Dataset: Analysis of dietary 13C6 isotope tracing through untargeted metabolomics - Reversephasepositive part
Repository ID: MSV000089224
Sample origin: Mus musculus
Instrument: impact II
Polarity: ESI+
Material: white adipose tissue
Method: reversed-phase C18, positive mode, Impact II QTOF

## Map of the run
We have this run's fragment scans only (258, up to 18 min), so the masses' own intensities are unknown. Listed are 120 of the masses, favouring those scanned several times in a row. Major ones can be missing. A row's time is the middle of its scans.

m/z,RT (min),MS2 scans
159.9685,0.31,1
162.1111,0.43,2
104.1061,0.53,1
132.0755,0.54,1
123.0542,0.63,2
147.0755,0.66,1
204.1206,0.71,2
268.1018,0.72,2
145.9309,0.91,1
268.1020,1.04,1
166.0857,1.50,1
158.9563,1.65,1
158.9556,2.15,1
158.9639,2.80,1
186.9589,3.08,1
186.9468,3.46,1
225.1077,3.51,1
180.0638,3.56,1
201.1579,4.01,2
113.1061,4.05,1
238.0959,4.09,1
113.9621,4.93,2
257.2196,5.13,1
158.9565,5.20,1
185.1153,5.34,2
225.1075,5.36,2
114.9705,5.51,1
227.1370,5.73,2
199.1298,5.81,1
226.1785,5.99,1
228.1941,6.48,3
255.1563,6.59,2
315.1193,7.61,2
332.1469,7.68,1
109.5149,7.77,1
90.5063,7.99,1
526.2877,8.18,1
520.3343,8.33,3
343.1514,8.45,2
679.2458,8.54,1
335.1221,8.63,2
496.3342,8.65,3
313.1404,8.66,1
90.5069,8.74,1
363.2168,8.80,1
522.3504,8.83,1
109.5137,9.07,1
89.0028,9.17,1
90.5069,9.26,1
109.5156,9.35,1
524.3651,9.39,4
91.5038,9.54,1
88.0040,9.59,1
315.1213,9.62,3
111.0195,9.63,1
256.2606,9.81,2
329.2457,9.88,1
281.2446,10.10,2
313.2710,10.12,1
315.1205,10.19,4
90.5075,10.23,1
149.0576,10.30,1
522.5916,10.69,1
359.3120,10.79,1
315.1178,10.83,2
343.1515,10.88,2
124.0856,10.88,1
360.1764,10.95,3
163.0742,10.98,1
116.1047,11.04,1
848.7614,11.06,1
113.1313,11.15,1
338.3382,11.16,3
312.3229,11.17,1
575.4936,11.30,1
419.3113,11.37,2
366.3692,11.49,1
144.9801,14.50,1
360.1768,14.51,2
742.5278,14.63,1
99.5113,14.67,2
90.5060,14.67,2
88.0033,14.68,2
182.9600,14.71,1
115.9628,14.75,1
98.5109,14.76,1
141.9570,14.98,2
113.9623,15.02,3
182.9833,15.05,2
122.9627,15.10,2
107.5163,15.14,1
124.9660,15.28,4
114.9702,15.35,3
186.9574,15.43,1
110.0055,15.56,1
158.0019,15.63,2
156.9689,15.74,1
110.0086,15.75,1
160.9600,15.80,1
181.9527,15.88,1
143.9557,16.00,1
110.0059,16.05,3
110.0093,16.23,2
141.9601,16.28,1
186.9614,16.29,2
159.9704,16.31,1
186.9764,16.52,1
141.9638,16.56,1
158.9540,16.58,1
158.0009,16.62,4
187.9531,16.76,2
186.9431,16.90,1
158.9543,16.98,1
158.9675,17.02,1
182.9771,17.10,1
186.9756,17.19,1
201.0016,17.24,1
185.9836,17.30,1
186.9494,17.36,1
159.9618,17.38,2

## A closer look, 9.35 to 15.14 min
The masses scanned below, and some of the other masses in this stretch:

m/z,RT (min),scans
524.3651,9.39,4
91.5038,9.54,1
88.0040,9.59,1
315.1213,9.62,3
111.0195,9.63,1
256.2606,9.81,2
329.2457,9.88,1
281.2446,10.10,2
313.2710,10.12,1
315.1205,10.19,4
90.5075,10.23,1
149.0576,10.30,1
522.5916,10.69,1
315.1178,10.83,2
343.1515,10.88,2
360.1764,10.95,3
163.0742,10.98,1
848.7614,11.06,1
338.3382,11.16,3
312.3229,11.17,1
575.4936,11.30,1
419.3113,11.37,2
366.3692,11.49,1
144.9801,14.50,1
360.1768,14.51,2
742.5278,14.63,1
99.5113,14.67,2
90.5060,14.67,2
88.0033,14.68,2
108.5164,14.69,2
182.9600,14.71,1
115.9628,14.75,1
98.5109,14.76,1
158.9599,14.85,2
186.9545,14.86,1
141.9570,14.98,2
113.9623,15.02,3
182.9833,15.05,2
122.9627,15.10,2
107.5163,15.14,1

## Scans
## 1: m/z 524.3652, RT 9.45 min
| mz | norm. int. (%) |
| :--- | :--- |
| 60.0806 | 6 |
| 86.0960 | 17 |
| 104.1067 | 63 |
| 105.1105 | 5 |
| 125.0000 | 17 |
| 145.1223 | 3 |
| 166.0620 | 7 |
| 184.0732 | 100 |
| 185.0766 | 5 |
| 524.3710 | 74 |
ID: LPC 18:0, C26H54NO7P, [M+H]+; lysophosphatidylcholine by its class-specific fragments.
Annotated peaks: 60.0806 C3H10N+ | 86.0960 C5H12N+ | 104.1067 C5H14NO+ | 125.0000 C2H6O4P+ | 166.0620 C5H13NO3P+ | 184.0732 C5H15NO4P+ | 524.3710 C26H55NO7P+ precursor

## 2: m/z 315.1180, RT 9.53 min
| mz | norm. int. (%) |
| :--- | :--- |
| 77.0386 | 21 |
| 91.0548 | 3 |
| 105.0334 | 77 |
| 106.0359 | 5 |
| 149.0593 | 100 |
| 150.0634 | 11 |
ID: [M+H]+ of C18H18O5; probably Diethylene glycol dibenzoate, O=C(OCCOCCOC(=O)c1ccccc1)c1ccccc1 or a near isomer.
Possible structures for C18H18O5 [M+H]+ (probability): 0.49 Diethylene glycol dibenzoate, O=C(OCCOCCOC(=O)c1ccccc1)c1ccccc1 | 0.51 not listed
Annotated peaks: 77.0386 C6H5+ | 105.0334 C7H5O+ | 149.0593 C9H9O2+ loss of C9H10O3

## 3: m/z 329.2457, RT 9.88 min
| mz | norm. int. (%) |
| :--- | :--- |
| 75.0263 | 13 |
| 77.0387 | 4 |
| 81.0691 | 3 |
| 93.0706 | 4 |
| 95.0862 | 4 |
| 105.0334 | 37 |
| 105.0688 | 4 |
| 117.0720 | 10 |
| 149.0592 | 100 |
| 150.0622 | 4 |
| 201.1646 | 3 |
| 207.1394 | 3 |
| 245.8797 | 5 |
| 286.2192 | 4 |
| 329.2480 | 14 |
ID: Composition C22H33O2+; not identified further.
Annotated peaks: 77.0387 C6H5+ | 95.0862 C7H11+ | 105.0334 C7H5O+ | 149.0592 C9H9O2+ loss of C13H24 | 329.2480 C22H33O2+ precursor

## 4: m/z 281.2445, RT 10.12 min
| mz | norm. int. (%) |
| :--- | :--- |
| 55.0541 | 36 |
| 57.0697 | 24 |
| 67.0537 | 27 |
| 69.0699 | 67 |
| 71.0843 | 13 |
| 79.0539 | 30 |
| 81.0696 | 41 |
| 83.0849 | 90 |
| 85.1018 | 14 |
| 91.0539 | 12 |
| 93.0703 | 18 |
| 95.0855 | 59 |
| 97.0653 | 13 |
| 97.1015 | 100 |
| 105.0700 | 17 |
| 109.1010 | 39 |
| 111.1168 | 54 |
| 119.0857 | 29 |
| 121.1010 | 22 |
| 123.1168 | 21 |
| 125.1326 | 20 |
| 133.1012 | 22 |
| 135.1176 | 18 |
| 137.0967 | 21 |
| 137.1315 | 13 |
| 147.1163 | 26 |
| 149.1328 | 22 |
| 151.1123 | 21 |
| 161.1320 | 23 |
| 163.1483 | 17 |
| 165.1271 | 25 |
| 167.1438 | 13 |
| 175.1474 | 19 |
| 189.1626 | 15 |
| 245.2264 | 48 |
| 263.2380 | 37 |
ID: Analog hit: FA 18:1;O methyl ester | [M+H-H2O]+ | delta -14.0157 | -CH2. That gives C18H33O2+.
Annotated peaks: 55.0541 C4H7+ | 57.0697 C4H9+ | 67.0537 C5H7+ | 69.0699 C5H9+ | 79.0539 C6H7+ | 81.0696 C6H9+ | 83.0849 C6H11+ loss of C12H22O2 | 85.1018 C6H13+ loss of C12H20O2 | 91.0539 C7H7+ | 93.0703 C7H9+ loss of C11H24O2 | 95.0855 C7H11+ loss of C11H22O2 | 97.0653 C6H9O+ loss of C12H24O | 97.1015 C7H13+ loss of C11H20O2 | 105.0700 C8H9+ | 109.1010 C8H13+ loss of C10H20O2 | 111.1168 C8H15+ loss of C10H18O2 | 119.0857 C9H11+ | 121.1010 C9H13+ loss of C9H20O2 | 123.1168 C9H15+ loss of C9H18O2 | 125.1326 C9H17+ loss of C9H16O2 | 133.1012 C10H13+ | 137.0967 C9H13O+ loss of C9H20O | 137.1315 C10H17+ loss of C8H16O2 | 147.1163 C11H15+ | 149.1328 C11H17+ loss of C7H16O2 | 151.1123 C10H15O+ loss of C8H18O | 163.1483 C12H19+ loss of C6H14O2 | 165.1271 C11H17O+ loss of C7H16O | 245.2264 C18H29+ loss of 2 H2O | 263.2380 C18H31O+ loss of H2O

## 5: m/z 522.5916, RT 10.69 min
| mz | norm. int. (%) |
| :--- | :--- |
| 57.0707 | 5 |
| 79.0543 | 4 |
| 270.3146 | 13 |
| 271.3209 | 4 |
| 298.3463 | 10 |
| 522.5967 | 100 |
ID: Composition C36H76N+; not identified further.
Annotated peaks: 57.0707 C4H9+ | 270.3146 C18H40N+ | 298.3463 C20H44N+ | 522.5967 C36H76N+ precursor

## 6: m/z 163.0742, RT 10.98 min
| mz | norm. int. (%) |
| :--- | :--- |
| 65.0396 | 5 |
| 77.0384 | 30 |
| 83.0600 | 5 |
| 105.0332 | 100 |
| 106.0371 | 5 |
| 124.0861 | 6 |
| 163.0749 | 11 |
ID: Composition C10H11O2+; not identified further. May be an in-source fragment.
Annotated peaks: 77.0384 C6H5+ loss of C4H6O2 | 105.0332 C7H5O+ loss of C3H6O | 163.0749 C10H11O2+ precursor

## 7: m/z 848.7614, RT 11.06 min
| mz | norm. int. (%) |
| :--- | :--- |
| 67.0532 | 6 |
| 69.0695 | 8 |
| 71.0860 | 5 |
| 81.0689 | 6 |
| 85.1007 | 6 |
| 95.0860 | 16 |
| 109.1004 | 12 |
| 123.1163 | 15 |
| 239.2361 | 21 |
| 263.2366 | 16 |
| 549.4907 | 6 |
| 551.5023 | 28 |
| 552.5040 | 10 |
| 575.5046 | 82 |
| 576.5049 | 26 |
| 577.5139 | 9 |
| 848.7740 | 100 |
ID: Lipid: TG 50:2 (C53H98O6, [M+NH4]+).
Annotated peaks: 67.0532 C5H7+ | 69.0695 C5H9+ | 71.0860 C5H11+ | 81.0689 C6H9+ | 85.1007 C6H13+ | 95.0860 C7H11+ | 109.1004 C8H13+ | 123.1163 C9H15+ | 239.2361 C16H31O+ | 263.2366 C18H31O+ | 551.5023 C35H67O4+ | 575.5046 C37H67O4+ | 848.7740 C53H102NO6+ precursor

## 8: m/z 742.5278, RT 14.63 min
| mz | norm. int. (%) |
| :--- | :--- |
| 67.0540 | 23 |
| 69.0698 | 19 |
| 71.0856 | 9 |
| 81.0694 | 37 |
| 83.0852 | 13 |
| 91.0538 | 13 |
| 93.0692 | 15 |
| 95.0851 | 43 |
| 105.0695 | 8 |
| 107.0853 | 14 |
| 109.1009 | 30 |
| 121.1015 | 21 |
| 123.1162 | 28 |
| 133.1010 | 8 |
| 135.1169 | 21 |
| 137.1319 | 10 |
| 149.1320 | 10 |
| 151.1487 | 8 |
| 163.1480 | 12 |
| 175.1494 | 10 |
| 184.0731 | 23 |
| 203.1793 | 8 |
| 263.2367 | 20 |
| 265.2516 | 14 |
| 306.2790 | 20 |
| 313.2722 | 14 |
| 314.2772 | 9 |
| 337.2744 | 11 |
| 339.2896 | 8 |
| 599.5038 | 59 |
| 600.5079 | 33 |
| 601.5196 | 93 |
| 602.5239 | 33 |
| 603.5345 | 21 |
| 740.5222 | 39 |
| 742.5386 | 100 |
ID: Tentatively the lipid PE 36:4 (C41H74NO8P, [M+H]+). The selected precursor is its M+2 isotope peak.

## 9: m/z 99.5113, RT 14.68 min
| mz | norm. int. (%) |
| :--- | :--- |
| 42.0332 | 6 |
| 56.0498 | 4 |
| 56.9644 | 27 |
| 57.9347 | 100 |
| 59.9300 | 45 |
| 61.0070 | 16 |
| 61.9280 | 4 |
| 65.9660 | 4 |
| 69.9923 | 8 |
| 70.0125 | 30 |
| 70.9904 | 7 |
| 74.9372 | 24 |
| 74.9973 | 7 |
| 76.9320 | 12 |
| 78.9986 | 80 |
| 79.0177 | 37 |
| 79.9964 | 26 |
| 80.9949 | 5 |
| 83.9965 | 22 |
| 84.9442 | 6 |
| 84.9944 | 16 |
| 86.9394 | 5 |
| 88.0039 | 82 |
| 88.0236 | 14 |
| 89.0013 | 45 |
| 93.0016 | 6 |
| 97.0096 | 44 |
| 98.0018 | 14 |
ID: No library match. No formula scored well.

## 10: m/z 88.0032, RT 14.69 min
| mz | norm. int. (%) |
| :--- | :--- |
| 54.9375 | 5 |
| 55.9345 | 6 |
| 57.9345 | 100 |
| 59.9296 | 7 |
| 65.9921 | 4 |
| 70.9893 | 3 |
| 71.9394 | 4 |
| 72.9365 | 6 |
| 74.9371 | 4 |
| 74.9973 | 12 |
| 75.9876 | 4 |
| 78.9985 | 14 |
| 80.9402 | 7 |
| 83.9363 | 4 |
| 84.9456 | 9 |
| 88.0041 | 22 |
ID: Reads as inorganic or metal-containing ion.

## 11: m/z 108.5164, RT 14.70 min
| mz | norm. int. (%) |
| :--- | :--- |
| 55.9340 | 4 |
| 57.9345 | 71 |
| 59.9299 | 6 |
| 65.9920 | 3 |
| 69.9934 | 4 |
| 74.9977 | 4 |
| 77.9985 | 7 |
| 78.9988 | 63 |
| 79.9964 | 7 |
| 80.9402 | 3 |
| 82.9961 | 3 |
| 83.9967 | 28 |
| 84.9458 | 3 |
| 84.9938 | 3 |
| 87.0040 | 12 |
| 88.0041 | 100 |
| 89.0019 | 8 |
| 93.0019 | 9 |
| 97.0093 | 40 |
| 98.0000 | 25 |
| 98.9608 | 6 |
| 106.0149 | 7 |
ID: Reads as inorganic or metal-containing ion. This scan alone may not settle the call.

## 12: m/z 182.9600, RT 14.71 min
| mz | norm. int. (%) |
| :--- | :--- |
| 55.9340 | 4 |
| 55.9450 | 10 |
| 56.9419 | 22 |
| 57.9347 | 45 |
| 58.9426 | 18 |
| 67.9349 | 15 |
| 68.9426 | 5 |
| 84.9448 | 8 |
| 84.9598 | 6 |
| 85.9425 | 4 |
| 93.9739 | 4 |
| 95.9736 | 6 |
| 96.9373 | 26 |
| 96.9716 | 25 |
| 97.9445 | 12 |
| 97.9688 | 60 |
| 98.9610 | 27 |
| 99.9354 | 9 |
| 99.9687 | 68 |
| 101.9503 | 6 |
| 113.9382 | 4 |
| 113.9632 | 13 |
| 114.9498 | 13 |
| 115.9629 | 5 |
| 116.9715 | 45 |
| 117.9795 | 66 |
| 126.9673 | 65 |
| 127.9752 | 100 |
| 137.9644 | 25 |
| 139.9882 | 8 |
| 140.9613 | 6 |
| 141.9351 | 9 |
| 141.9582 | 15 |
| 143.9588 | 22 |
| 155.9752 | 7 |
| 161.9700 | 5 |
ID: Reads as inorganic or metal-containing ion.

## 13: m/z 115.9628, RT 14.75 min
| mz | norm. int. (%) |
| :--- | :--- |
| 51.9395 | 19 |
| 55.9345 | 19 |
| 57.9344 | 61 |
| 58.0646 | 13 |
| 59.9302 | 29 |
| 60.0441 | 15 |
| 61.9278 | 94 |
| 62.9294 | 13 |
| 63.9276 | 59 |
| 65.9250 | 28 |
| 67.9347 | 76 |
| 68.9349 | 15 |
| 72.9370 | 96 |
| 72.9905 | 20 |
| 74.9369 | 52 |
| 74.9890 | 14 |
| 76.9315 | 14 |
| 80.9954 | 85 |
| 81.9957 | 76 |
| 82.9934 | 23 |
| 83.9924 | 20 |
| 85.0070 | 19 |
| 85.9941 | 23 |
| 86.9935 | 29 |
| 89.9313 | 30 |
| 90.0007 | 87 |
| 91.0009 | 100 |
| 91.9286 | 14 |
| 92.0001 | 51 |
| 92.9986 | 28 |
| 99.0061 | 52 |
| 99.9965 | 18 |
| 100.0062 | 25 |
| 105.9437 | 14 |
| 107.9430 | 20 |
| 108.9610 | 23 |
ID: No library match. No formula scored well.

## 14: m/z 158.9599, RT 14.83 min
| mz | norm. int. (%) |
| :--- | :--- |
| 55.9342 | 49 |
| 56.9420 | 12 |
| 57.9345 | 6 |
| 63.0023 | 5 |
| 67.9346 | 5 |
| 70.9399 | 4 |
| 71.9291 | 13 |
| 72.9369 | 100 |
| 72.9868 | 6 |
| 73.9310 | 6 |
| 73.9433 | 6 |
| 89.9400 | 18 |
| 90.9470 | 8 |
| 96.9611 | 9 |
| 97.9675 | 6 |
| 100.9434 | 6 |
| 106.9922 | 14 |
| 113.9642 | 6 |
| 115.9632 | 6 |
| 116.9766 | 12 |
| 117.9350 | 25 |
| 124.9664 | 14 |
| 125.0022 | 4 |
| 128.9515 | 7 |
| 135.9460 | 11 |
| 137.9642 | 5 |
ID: Reads as inorganic or metal-containing ion.

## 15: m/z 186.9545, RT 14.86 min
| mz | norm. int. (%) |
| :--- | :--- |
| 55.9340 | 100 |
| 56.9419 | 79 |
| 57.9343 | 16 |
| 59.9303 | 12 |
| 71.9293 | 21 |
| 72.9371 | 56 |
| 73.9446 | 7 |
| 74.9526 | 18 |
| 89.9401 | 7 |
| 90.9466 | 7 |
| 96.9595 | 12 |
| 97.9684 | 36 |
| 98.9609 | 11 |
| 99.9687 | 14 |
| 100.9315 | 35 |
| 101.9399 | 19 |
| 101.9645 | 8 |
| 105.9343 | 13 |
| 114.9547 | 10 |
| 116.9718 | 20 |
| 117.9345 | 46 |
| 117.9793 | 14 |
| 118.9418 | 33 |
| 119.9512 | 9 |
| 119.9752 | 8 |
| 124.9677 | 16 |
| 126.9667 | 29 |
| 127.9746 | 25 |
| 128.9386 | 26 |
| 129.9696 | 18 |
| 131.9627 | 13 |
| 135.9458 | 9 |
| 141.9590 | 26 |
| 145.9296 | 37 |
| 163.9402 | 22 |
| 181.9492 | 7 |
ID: Reads as inorganic or metal-containing ion.

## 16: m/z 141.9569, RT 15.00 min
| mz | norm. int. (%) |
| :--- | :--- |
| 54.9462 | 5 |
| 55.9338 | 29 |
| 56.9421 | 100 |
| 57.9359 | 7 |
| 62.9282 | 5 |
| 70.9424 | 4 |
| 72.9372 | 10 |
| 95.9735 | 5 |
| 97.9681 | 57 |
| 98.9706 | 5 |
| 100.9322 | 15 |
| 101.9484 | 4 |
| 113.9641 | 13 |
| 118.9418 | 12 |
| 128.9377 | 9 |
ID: Reads as inorganic or metal-containing ion.

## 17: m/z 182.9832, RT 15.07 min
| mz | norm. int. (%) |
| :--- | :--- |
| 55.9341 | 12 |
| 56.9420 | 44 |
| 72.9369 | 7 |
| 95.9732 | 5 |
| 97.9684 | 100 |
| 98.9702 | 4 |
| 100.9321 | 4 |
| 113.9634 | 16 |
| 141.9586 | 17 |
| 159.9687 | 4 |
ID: Reads as inorganic or metal-containing ion.

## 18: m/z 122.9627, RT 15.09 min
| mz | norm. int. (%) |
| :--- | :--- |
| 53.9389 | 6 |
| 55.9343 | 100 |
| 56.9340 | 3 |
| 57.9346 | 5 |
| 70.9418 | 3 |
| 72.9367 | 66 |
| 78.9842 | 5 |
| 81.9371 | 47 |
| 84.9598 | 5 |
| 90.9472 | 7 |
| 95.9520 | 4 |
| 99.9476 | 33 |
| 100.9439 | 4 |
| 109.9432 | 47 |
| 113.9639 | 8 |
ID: Reads as inorganic or metal-containing ion.

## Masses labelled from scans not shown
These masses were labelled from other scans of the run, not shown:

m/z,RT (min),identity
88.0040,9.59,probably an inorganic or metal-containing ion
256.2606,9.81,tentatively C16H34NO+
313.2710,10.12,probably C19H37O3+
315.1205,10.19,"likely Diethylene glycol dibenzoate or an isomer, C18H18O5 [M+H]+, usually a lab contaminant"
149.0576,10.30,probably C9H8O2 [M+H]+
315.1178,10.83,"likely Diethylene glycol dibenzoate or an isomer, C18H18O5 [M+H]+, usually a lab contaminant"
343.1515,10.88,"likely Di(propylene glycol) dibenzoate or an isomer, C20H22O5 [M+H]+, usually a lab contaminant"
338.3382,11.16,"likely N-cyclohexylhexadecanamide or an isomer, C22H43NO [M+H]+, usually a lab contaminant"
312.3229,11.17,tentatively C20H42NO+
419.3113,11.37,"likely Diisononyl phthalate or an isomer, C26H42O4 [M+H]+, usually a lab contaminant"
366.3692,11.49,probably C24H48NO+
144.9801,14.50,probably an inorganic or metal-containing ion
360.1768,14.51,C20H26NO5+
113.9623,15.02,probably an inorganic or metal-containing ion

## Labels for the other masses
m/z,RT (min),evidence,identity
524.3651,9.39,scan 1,"LPC 18:0, C26H54NO7P [M+H]+"
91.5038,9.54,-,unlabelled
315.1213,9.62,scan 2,"likely Diethylene glycol dibenzoate or an isomer, C18H18O5 [M+H]+, usually a lab contaminant"
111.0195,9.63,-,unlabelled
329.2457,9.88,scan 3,C22H33O2+
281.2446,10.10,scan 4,C18H33O2+
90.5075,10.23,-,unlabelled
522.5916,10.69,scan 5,C36H76N+
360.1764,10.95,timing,"probably [M+NH4]+ of the molecule that gives 343.1515 (likely Di(propylene glycol) dibenzoate or an isomer), usually a lab contaminant"
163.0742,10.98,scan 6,C10H11O2+
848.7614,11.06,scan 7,"TG 50:2, C53H98O6 [M+NH4]+"
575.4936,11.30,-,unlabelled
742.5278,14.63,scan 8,perhaps an isotope peak of C41H75NO8P+
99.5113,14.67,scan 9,unlabelled
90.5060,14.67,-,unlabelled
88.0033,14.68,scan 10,probably an inorganic or metal-containing ion
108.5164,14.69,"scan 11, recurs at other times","probably an inorganic or metal-containing ion (perhaps background, or a peak's tail)"
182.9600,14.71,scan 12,probably an inorganic or metal-containing ion
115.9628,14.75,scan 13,unlabelled
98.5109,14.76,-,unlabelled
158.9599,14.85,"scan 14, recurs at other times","probably an inorganic or metal-containing ion (perhaps background, or a peak's tail)"
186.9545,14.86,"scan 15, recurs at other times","probably an inorganic or metal-containing ion (perhaps background, or a peak's tail)"
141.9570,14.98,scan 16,probably an inorganic or metal-containing ion
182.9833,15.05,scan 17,probably an inorganic or metal-containing ion
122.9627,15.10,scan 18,probably an inorganic or metal-containing ion
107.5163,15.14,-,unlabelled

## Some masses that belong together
- At 10.88 min, 2 masses probably come from one molecule, likely Di(propylene glycol) dibenzoate or an isomer (C20H22O5), usually a lab contaminant: 343.1515 [M+H]+ and 360.1764 [M+NH4]+.